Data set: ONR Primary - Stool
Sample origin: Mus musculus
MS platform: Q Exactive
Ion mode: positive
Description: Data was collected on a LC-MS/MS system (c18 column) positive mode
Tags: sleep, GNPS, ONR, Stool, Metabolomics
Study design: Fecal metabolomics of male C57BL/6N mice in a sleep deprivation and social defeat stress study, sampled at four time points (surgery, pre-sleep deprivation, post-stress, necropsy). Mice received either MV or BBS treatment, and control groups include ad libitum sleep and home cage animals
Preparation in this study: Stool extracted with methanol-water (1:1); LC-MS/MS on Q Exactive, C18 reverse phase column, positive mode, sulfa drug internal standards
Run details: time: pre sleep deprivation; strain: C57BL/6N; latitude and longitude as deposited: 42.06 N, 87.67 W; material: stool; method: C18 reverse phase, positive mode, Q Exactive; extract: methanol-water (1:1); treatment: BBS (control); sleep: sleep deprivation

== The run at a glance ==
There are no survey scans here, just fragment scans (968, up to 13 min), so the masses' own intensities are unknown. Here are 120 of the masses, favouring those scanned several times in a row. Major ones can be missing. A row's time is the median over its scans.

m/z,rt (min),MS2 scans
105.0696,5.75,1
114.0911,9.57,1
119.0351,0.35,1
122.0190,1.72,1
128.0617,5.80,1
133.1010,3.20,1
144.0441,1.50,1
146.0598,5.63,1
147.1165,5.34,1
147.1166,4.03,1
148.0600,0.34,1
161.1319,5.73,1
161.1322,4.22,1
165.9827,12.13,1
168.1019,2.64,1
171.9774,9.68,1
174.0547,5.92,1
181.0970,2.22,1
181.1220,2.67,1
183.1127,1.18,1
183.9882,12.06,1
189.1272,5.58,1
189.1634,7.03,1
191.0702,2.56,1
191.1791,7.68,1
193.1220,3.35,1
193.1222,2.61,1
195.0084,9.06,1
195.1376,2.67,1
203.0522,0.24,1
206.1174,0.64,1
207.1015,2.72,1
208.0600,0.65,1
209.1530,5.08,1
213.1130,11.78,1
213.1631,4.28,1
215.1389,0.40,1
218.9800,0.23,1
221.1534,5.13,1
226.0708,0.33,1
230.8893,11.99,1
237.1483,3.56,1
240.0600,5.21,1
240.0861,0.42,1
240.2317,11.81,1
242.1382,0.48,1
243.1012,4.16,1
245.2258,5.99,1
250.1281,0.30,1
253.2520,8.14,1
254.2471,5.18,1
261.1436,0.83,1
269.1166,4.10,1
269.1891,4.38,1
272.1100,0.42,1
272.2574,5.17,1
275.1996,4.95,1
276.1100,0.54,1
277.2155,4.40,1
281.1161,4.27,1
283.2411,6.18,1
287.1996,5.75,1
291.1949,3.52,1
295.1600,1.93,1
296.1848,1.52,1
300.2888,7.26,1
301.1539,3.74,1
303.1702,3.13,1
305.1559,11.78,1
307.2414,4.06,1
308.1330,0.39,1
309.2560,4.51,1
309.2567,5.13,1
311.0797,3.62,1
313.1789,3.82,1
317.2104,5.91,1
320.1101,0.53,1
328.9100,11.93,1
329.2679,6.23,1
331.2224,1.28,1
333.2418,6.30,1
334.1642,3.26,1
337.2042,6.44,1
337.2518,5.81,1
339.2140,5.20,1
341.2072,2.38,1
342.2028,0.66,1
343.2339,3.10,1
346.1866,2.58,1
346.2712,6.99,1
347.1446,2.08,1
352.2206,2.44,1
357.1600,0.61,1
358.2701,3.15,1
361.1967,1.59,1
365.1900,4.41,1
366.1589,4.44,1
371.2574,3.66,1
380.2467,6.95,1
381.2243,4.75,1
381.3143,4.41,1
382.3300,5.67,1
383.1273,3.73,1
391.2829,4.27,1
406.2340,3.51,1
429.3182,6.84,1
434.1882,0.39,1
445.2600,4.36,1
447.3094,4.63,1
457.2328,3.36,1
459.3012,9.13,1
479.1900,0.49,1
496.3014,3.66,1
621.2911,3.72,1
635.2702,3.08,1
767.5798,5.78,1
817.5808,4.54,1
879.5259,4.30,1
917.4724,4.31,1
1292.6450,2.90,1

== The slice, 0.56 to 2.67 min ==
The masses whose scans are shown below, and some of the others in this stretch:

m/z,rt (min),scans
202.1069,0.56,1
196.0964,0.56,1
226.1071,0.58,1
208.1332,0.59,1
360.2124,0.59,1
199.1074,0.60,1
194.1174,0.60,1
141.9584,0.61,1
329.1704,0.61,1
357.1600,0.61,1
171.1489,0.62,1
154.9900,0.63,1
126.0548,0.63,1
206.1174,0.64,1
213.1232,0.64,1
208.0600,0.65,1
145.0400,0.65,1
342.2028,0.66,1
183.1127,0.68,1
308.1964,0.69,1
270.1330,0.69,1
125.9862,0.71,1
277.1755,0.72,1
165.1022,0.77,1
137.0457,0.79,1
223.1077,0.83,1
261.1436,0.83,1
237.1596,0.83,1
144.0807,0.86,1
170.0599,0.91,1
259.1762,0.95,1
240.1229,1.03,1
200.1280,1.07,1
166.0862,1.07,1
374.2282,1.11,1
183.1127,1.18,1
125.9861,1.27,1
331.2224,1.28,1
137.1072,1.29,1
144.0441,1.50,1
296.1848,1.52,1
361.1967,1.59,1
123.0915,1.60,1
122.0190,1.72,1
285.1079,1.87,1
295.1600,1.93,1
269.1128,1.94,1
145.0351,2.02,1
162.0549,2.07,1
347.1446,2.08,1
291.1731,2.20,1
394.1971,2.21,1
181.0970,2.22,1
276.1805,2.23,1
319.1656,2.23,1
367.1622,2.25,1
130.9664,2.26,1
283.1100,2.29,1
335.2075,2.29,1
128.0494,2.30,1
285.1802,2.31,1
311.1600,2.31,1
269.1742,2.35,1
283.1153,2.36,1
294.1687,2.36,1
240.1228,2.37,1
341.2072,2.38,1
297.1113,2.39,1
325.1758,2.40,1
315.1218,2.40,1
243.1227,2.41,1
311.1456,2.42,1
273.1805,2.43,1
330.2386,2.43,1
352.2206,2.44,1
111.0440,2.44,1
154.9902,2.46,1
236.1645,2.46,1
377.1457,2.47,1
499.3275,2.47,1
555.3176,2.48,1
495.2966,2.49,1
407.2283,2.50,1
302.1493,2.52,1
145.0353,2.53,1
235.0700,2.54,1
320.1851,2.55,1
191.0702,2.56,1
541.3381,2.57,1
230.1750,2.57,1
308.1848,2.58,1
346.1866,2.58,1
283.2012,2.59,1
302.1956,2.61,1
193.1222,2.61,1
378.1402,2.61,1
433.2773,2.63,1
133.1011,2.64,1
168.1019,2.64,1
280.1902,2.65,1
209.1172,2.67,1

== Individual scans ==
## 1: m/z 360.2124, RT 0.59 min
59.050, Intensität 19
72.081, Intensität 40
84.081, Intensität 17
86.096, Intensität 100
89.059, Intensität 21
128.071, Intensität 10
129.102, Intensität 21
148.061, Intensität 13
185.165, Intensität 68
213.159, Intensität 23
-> Assigned product ions: 213.159 C11H21N2O2+, 185.165 C10H21N2O+, 86.096 C5H12N+, 72.081 C4H10N+. Likely formula C16H29N3O6 ([M+H]+, ion C16H30N3O6+). (p = 0.96). Class: Polypeptides.
Chance of each structure for C16H29N3O6 [M+H]+: Val-Ile-Glu, CCC(C)C(NC(=O)C(N)C(C)C)C(=O)NC(CCC(=O)O)C(=O)O, p=6%; Leu-Val-Glu, CC(C)CC(N)C(=O)NC(C(=O)NC(CCC(=O)O)C(=O)O)C(C)C, p=4%; Ile-Val-Glu, CCC(C)C(N)C(=O)NC(C(=O)NC(CCC(=O)O)C(=O)O)C(C)C, p=4%; not listed, p=86%

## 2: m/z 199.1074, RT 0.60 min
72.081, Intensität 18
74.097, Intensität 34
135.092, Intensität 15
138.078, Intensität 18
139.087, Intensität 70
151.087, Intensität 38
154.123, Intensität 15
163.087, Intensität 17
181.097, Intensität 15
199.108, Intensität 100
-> Fragment formulas: 181.097 C9H13N2O2+, 163.087 C9H11N2O+, 151.087 C8H11N2O+, 139.087 C7H11N2O+, 74.097 C4H12N+, 72.081 C4H10N+. Likely formula C9H14N2O3 ([M+H]+, ion C9H15N2O3+). (p = 0.83)

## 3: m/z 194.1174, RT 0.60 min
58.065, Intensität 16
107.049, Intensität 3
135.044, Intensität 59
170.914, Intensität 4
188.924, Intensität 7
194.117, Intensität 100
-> Peaks explained: 135.044 C8H7O2+, 107.049 C7H7O+, 58.065 C3H8N+. Tentatively (4-carboxyphenyl)methyl-trimethylazanium, C[N+](C)(C)Cc1ccc(C(=O)O)cc1 or a related isomer (C11H16NO2, [M]+). (p = 0.52).
Chance of each structure for C11H16NO2 [M]+: (4-carboxyphenyl)methyl-trimethylazanium, C[N+](C)(C)Cc1ccc(C(=O)O)cc1, p=49%; (3-carboxyphenyl)methyl-trimethylazanium, C[N+](C)(C)Cc1cccc(C(=O)O)c1, p=6%; not listed, p=45%

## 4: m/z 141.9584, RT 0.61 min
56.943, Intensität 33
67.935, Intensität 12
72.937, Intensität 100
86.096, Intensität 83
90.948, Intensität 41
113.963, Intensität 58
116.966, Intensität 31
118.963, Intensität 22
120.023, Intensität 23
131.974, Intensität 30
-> Reads as iron adduct ion (FeC3H4NO2+). (p = 0.97)

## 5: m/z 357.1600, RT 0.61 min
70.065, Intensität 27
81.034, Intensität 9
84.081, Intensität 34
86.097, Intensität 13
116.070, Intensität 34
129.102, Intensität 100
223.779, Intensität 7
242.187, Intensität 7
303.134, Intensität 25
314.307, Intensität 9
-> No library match. Tentative formulas, best first: C23H21N2O2+ 0.33. Low-mass fragments fit 129.102 C6H13N2O+, 116.070 C5H10NO2+, 86.097 C5H12N+, 84.081 C5H10N+, 70.065 C4H8N+. Possible markers: 84.081 (lysine or pipecolate immonium), 70.065 (proline immonium).

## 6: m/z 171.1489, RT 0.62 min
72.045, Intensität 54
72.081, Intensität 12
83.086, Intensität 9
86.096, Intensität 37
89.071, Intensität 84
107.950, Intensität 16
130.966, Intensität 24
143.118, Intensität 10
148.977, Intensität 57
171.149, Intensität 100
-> Peaks explained: 89.071 C3H9N2O+, 86.096 C5H12N+, 72.045 C3H6NO+. Tentatively 3-Cyclohexyl-1,1-dimethylurea, CN(C)C(=O)NC1CCCCC1 (C9H18N2O, [M+H]+). (p = 0.56).
Chance of each structure for C9H18N2O [M+H]+: 3-Cyclohexyl-1,1-dimethylurea, CN(C)C(=O)NC1CCCCC1, p=56%; not listed, p=44%

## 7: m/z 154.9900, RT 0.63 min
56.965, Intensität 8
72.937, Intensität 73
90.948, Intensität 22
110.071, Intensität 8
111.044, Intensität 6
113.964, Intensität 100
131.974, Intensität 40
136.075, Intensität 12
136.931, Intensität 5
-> Reads as inorganic or metal-containing ion. (p = 0.80)

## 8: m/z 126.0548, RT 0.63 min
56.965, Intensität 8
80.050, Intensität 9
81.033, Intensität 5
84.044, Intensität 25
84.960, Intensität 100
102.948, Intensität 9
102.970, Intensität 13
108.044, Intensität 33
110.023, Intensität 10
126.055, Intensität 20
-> Composition C6H8NO2+; not identified further. A better scan would help confirm this. Much of the strong signal is not assigned to this ion.

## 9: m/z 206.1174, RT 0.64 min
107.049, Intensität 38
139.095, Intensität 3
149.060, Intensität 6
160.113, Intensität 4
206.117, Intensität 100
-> Fragments: 160.113 C11H14N+, 149.060 C9H9O2+, 107.049 C7H7O+. Likely formula C12H15NO2 ([M+H]+, ion C12H16NO2+). (p = 0.88)

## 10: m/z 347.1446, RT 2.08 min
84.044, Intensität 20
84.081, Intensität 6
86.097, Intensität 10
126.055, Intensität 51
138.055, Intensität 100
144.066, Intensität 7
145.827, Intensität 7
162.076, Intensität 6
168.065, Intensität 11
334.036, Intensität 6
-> Assigned product ions: 138.055 C7H8NO2+, 126.055 C6H8NO2+. Composition C14H23N2O8+; not identified further. (p = 0.97).
Chance of each structure for C14H24N2O9 [M+H-H2O]+: (NAM)-A, CC(=O)NC1C(O)OC(CO)C(O)C1OC(C)C(=O)NC(C)C(=O)O, p=20%; not listed, p=80%

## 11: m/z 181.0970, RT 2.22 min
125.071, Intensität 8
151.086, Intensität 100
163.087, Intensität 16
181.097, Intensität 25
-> Assigned product ions: 163.087 C9H11N2O+, 151.086 C8H11N2O+, 125.071 C6H9N2O+. Composition C9H13N2O2+; not identified further. (p = 0.99)

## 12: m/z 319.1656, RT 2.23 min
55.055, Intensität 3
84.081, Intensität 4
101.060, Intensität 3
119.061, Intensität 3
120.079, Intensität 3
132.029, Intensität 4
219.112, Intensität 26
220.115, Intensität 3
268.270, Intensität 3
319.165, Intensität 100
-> Assigned ions: 219.112 C12H15N2O2+, 132.029 C4H6NO4+, 119.061 C7H7N2+, 84.081 C5H10N+. Ion formula probably C17H23N2O4+. (p = 0.67)

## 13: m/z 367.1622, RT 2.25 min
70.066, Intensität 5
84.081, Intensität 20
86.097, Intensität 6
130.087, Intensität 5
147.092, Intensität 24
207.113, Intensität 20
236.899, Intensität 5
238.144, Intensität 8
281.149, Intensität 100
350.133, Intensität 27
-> Ion formula probably C16H23N4O6+. A better scan would help confirm this. (p = 0.77)

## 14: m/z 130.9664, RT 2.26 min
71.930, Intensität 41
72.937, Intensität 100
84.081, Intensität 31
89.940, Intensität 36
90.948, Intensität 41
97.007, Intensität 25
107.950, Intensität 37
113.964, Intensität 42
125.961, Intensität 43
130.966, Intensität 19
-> Reads as inorganic or metal-containing ion. (p = 0.80)

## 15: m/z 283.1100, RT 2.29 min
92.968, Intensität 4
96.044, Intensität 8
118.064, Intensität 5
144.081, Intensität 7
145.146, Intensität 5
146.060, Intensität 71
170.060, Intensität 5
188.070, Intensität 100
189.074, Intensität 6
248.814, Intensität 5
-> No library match. Tentative formulas, best first: C13H19N2O3S+ 0.64. If right, neutral C13H18N2O3S, [M+H]+. Under C13H19N2O3S+: assigned ions: 188.070 C11H10NO2+, 146.060 C9H8NO+, 144.081 C10H10N+, 96.044 C5H6NO+.

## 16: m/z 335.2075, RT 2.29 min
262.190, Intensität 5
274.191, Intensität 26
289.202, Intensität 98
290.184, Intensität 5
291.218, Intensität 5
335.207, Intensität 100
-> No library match. Tentative formulas, best first: C17H27N4O3+ 0.86; C16H31O7+ 0.13. If right, neutral C17H26N4O3, [M+H]+. Under C17H27N4O3+: assigned ions: 291.218 C16H27N4O+, 289.202 C16H25N4O+, 274.191 C16H24N3O+, 262.190 C15H24N3O+. Mass differences fit CH2O2 to 289.202.

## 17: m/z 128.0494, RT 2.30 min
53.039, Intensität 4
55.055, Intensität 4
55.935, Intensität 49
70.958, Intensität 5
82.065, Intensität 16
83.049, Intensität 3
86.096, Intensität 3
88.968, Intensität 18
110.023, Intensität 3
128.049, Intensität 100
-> Composition C9H6N+; not identified further. This ion alone may not settle the call.

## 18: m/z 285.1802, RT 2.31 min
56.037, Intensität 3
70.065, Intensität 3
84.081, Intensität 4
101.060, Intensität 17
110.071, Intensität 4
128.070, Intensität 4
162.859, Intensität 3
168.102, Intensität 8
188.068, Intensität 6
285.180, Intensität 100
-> Ion formula probably C14H25N2O4+. This ion alone may not settle the call. (p = 0.70)

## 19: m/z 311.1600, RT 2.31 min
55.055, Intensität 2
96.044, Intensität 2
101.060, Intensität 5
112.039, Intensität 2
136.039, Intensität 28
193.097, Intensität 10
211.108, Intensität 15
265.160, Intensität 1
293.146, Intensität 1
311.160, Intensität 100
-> Ion formula probably C15H23N2O5+. A better scan would help confirm this. (p = 0.74)

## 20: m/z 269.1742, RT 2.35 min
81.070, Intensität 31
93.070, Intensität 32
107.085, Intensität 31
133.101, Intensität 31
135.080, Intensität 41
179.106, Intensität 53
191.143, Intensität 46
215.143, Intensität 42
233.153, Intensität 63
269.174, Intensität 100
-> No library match. No confident formula. Mass differences fit 2 H2O to 233.153, 3 H2O to 215.143. Low-mass fragments fit 133.101 C10H13+, 107.085 C8H11+, 93.070 C7H9+, 81.070 C6H9+.

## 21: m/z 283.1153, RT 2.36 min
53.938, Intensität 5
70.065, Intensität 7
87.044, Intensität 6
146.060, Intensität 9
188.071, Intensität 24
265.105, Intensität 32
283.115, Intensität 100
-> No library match. Tentative formulas, best first: C13H16N4NaO2+ 0.09. Mass differences fit H2O to 265.105. Low-mass fragments fit 87.044 C4H7O2+, 70.065 C4H8N+. Possible markers: 70.065 (proline immonium).

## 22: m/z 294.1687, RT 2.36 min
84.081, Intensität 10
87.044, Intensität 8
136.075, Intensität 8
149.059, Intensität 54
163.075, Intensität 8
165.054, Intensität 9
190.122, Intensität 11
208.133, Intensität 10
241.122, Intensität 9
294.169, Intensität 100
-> Fragments: 208.133 C12H18NO2+, 190.122 C12H16NO+, 149.059 C9H9O2+, 84.081 C5H10N+. Ion formula probably C16H24NO4+. (p = 0.72)

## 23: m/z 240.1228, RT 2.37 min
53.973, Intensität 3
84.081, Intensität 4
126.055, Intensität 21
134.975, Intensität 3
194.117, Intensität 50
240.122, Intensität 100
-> Assigned product ions: 194.117 C11H16NO2+, 126.055 C6H8NO2+, 84.081 C5H10N+. Likely formula C12H17NO4 ([M+H]+, ion C12H18NO4+). (p = 0.72) Class: Carboxylic acids and derivatives.

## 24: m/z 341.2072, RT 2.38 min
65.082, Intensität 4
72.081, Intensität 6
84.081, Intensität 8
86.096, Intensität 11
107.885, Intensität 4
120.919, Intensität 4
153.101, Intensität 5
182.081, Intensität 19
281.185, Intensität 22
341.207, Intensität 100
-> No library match. Tentative formulas, best first: C17H29N2O5+ 0.45. Mass differences fit C2H4O2 to 281.185. Low-mass fragments fit 86.096 C5H12N+, 84.081 C5H10N+, 72.081 C4H10N+. Possible markers: 86.096 (leucine or isoleucine immonium), 84.081 (lysine or pipecolate immonium).

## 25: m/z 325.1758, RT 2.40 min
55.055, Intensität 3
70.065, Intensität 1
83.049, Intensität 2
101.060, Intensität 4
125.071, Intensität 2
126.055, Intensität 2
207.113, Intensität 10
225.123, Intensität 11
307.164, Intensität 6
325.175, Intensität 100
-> Likely formula C16H24N2O5 ([M+H]+, ion C16H25N2O5+). A better scan would help confirm this. (p = 0.73)

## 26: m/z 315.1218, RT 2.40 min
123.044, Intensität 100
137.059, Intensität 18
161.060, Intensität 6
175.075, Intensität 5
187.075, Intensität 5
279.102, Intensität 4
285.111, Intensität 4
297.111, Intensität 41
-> Fragments: 297.111 C18H17O4+, 137.059 C8H9O2+, 123.044 C7H7O2+. Likely formula C18H18O5 ([M+H]+, ion C18H19O5+). (p = 0.76)

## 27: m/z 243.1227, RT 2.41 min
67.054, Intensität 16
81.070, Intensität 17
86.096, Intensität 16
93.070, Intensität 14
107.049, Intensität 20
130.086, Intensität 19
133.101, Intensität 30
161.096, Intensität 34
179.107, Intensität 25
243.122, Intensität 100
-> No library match. No confident formula. Mass differences fit CH2O2 + H2O to 179.107, C6H10O5 to 81.070. Low-mass fragments fit 133.101 C10H13+, 93.070 C7H9+, 86.096 C5H12N+, 81.070 C6H9+, 67.054 C5H7+. Possible markers: 86.096 (leucine or isoleucine immonium).

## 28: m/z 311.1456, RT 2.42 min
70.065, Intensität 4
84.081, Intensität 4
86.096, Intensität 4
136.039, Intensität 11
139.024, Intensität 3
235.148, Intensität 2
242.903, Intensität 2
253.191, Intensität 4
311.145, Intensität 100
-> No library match. No confident formula. Low-mass fragments fit 86.096 C5H12N+, 84.081 C5H10N+, 70.065 C4H8N+. Possible markers: 86.096 (leucine or isoleucine immonium), 84.081 (lysine or pipecolate immonium), 70.065 (proline immonium).

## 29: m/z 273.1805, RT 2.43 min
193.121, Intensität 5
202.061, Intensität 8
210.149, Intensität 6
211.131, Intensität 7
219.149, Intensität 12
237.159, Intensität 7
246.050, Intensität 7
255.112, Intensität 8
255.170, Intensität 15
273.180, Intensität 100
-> Peaks explained: 255.170 C13H23N2O3+, 237.159 C13H21N2O2+, 219.149 C13H19N2O+, 210.149 C12H20NO2+, 193.121 C12H17O2+. Ion formula probably C13H25N2O4+. (p = 0.50)

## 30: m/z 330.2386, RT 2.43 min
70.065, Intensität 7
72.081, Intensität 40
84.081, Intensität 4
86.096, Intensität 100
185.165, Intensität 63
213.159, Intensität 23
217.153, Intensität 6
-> Fragments: 185.165 C10H21N2O+, 86.096 C5H12N+. Likely formula C16H31N3O4 ([M+H]+, ion C16H32N3O4+). (p = 0.99).
Chance of each structure for C16H31N3O4 [M+H]+: Leu-Val-Val, CC(C)CC(N)C(=O)NC(C(=O)NC(C(=O)O)C(C)C)C(C)C, p=11%; Ile-Val-Val, CCC(C)C(N)C(=O)NC(C(=O)NC(C(=O)O)C(C)C)C(C)C, p=5%; Val-Ile-Val, CCC(C)C(NC(=O)C(N)C(C)C)C(=O)NC(C(=O)O)C(C)C, p=5%; Val-Leu-Val, CC(C)CC(NC(=O)C(N)C(C)C)C(=O)NC(C(=O)O)C(C)C, p=3%; not listed, p=76%

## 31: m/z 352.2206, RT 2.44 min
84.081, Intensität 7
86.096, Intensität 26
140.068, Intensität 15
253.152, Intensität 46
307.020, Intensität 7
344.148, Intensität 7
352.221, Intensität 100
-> Comes out with scan 30, and together they fit one molecule, C16H31N3O4, as [M+H]+ there and [M+Na]+ here. So this ion is probably C16H31N3NaO4+.
Chance of each structure for C16H31N3O4 [M+Na]+: Val-Ile-Val, CCC(C)C(NC(=O)C(N)C(C)C)C(=O)NC(C(=O)O)C(C)C, p=13%; Ile-Val-Val, CCC(C)C(N)C(=O)NC(C(=O)NC(C(=O)O)C(C)C)C(C)C, p=9%; Val-Leu-Val, CC(C)CC(NC(=O)C(N)C(C)C)C(=O)NC(C(=O)O)C(C)C, p=4%; not listed, p=74%

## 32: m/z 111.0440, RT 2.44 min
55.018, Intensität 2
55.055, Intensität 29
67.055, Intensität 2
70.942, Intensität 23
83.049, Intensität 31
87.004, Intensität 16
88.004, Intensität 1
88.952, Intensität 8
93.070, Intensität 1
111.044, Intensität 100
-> Assigned ions: 83.049 C5H7O+, 55.055 C4H7+, 55.018 C3H3O+. Composition C6H7O2+; not identified further. (p = 1.00)

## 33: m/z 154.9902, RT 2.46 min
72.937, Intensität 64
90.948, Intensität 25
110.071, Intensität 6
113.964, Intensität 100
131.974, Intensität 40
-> Reads as inorganic or metal-containing ion. (p = 0.80)

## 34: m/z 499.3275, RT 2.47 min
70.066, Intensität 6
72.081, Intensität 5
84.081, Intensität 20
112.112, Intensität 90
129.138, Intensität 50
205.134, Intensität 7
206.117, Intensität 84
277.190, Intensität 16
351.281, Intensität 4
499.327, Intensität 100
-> Peaks explained: 277.190 C16H25N2O2+, 206.117 C12H16NO2+, 205.134 C12H17N2O+, 129.138 C7H17N2+, 112.112 C7H14N+, 84.081 C5H10N+. Tentatively O=C(CCc1ccccc1O)NCCCNCCCCNCCCNC(=O)CCc1ccccc1O or a related isomer (C28H42N4O4, [M+H]+). (p = 0.51). Class: Phenols.
Chance of each structure for C28H42N4O4 [M+H]+: O=C(CCc1ccccc1O)NCCCNCCCCNCCCNC(=O)CCc1ccccc1O, p=17%; NCCCNCCCCN(CCCNC(=O)CCc1ccc(O)cc1)C(=O)CCc1ccc(O)cc1 (in silico), p=7%; O=C(CCc1ccc(O)cc1)NCCCNCCCCNCCCNC(=O)CCc1ccc(O)cc1, p=4%; not listed, p=72%

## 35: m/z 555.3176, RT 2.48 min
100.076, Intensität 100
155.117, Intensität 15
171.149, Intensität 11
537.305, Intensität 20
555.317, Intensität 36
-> Ion formula probably C30H43N4O6+. A better scan would help confirm this. (p = 0.69)

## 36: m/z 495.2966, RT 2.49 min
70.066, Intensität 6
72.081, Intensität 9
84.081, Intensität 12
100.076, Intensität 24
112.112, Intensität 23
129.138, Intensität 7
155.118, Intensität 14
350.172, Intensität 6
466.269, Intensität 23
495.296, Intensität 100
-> Assigned product ions: 466.269 C27H36N3O4+, 155.118 C8H15N2O+, 112.112 C7H14N+, 100.076 C5H10NO+, 84.081 C5H10N+, 72.081 C4H10N+. Likely formula C28H38N4O4 ([M+H]+, ion C28H39N4O4+). (p = 0.90).
Chance of each structure for C28H38N4O4 [M+H]+: O=C1CC2NCCCNCCCCN(CCCN1)C(=O)CCc1ccc(O)c(c1)Oc1ccc2cc1 (in silico), p=13%; O=C1CC(c2ccc(O)cc2)NCCCNCCCCN(C(=O)C=Cc2ccc(O)cc2)CCCN1, p=3%; not listed, p=84%

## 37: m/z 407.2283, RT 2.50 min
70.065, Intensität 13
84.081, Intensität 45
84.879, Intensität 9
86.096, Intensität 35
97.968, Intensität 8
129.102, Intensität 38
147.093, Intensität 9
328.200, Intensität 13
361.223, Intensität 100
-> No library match. Tentative formulas, best first: C20H31N4O5+ 0.45. Mass differences fit CH2O2 to 361.223. Low-mass fragments fit 86.096 C5H12N+, 84.081 C5H10N+, 70.065 C4H8N+. Possible markers: 86.096 (leucine or isoleucine immonium), 84.081 (lysine or pipecolate immonium).

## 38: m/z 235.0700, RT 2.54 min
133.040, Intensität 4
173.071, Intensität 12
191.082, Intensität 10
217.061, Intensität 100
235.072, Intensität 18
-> Fragments: 217.061 C11H9N2O3+, 191.082 C10H11N2O2+, 173.071 C10H9N2O+. Likely formula C11H10N2O4 ([M+H]+, ion C11H11N2O4+). (p = 0.78)

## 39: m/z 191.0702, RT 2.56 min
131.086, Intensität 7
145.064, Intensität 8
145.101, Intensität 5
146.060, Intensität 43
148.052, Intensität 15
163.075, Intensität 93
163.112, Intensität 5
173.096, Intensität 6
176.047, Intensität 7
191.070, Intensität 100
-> Fragments: 163.075 C10H11O2+, 145.064 C10H9O+. C11H12O4, seen as [M+H-H2O]+; assigned to 3,4-Dimethoxycinnamic acid, COc1ccc(C=CC(=O)O)cc1OC. (p = 0.91). Class: Cinnamic acids and derivatives.
Chance of each structure for C11H12O4 [M+H-H2O]+: 3,4-Dimethoxycinnamic acid, COc1ccc(C=CC(=O)O)cc1OC, p=91%; not listed, p=9%

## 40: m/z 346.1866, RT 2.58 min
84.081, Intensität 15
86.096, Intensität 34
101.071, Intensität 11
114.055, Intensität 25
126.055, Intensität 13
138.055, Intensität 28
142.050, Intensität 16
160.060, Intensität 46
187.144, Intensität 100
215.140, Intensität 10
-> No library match. No confident formula. Low-mass fragments fit 142.050 C6H8NO3+, 138.055 C7H8NO2+, 114.055 C5H8NO2+, 86.096 C5H12N+, 84.081 C5H10N+. Possible markers: 86.096 (leucine or isoleucine immonium), 84.081 (lysine or pipecolate immonium).

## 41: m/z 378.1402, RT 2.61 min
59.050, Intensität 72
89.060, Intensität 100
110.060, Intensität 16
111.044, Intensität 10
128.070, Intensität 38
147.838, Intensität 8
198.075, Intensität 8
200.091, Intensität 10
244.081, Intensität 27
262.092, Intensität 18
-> Peaks explained: 262.092 C10H16NO7+, 244.081 C10H14NO6+, 128.070 C6H10NO2+, 110.060 C6H8NO+, 89.060 C4H9O2+, 59.050 C3H7O+. Composition C15H24NO10+; not identified further. (p = 0.92) Class: Carboxylic acids and derivatives.

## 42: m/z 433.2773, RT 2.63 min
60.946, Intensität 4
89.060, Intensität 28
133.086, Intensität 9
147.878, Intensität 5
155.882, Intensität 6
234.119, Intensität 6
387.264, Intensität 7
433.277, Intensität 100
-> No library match. No confident formula. Low-mass fragments fit 133.086 C6H13O3+, 89.060 C4H9O2+. Possible markers: 133.086 (polyethylene glycol unit), 89.060 (polyethylene glycol unit).

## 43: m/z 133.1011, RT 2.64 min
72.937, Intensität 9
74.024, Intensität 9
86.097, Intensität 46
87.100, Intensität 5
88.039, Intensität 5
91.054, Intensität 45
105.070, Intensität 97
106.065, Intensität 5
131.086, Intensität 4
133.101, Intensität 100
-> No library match. No confident formula. Mass differences fit C2H4 to 105.070, C3H6 to 91.054. Low-mass fragments fit 105.070 C8H9+, 91.054 C7H7+. Possible markers: 91.054 (benzyl or tropylium).

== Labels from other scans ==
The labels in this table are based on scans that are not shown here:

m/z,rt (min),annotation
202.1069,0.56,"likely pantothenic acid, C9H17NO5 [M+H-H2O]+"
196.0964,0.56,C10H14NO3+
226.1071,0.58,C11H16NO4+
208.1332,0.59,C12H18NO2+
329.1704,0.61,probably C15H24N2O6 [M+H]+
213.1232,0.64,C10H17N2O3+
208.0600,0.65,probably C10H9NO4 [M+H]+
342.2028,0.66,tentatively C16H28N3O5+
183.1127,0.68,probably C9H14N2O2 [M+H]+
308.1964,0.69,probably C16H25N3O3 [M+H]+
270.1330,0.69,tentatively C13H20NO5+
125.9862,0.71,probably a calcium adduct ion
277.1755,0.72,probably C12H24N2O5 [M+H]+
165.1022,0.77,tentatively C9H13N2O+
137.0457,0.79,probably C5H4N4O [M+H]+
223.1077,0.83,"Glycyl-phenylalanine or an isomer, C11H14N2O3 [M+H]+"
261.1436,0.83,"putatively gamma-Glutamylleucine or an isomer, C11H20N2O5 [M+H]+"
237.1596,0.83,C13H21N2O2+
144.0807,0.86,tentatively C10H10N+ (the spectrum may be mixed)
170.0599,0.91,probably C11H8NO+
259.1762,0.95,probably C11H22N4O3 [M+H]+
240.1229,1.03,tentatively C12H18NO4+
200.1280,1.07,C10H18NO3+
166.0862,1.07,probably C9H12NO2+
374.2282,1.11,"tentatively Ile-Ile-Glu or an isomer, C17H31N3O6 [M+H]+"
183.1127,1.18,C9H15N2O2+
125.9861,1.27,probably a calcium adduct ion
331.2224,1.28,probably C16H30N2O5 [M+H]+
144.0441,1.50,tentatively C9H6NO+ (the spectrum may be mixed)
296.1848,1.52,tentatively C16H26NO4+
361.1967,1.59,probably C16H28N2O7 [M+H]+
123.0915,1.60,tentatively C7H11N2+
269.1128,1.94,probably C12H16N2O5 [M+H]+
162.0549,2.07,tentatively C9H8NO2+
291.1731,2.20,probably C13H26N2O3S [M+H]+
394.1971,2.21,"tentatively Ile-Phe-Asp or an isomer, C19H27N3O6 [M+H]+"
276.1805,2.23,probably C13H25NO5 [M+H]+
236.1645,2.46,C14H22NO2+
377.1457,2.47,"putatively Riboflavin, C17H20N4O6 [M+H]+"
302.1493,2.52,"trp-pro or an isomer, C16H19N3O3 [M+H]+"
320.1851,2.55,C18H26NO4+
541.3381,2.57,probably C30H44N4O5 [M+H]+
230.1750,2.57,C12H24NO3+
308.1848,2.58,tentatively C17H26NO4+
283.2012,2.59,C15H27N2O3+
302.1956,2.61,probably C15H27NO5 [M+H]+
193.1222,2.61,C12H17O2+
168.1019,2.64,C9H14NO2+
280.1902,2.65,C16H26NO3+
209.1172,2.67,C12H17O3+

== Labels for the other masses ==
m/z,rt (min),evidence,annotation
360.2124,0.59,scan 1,probably C16H29N3O6 [M+H]+
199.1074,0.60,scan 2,probably C9H14N2O3 [M+H]+
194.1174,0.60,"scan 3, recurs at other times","tentatively (4-carboxyphenyl)methyl-trimethylazanium or an isomer, C11H16NO2 [M]+, usually a lab contaminant (perhaps background, or a peak's tail)"
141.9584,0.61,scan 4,probably an iron adduct ion
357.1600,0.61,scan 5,unlabelled
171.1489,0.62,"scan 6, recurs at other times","tentatively 3-Cyclohexyl-1,1-dimethylurea, C9H18N2O [M+H]+ (perhaps background, or a peak's tail)"
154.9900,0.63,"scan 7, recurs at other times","probably an inorganic or metal-containing ion (perhaps background, or a peak's tail)"
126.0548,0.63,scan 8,probably C6H8NO2+ (the spectrum may be mixed)
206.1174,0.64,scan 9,probably C12H15NO2 [M+H]+
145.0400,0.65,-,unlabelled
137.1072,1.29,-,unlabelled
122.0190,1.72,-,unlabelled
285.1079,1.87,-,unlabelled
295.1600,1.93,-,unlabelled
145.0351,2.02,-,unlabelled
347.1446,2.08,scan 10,C14H23N2O8+
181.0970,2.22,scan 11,C9H13N2O2+
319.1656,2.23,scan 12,tentatively C17H23N2O4+
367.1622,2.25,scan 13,tentatively C16H23N4O6+
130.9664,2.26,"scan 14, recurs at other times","probably an inorganic or metal-containing ion (perhaps background, or a peak's tail)"
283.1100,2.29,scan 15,unlabelled
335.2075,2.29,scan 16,unlabelled
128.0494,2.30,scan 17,probably C9H6N+
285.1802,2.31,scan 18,tentatively C14H25N2O4+
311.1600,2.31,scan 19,tentatively C15H23N2O5+
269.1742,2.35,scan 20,unlabelled
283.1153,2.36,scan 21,unlabelled
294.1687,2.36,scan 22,tentatively C16H24NO4+
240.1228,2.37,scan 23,probably C12H17NO4 [M+H]+
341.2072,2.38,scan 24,unlabelled
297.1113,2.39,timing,probably [M+H-H2O]+ of the molecule that gives 315.1218 (C18H18O5)
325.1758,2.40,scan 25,probably C16H24N2O5 [M+H]+
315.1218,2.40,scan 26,probably C18H18O5 [M+H]+
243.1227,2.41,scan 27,unlabelled
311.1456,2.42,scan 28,unlabelled
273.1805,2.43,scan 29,tentatively C13H25N2O4+
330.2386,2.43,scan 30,probably C16H31N3O4 [M+H]+
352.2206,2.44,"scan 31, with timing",probably [M+Na]+ of the molecule that gives 330.2386 (C16H31N3O4)
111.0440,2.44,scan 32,C6H7O2+
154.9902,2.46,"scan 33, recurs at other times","probably an inorganic or metal-containing ion (perhaps background, or a peak's tail)"
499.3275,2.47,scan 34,"tentatively O=C(CCc1ccccc1O)NCCCNCCCCNCCCNC(=O)CCc1ccccc1O or an isomer, C28H42N4O4 [M+H]+"
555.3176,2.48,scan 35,tentatively C30H43N4O6+
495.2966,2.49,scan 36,probably C28H38N4O4 [M+H]+
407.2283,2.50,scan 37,unlabelled
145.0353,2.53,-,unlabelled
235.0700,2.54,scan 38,probably C11H10N2O4 [M+H]+
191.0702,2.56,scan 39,"3,4-Dimethoxycinnamic acid, C11H12O4 [M+H-H2O]+"
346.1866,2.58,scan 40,unlabelled
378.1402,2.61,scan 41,C15H24NO10+
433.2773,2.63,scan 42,unlabelled
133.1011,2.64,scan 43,unlabelled

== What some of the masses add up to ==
- At 2.40 min, 2 masses probably come from one molecule, C18H18O5: 315.1218 [M+H]+ and 297.1113 [M+H-H2O]+.
- At 2.43 min, 2 masses probably come from one molecule, C16H31N3O4: 330.2386 [M+H]+ and 352.2206 [M+Na]+.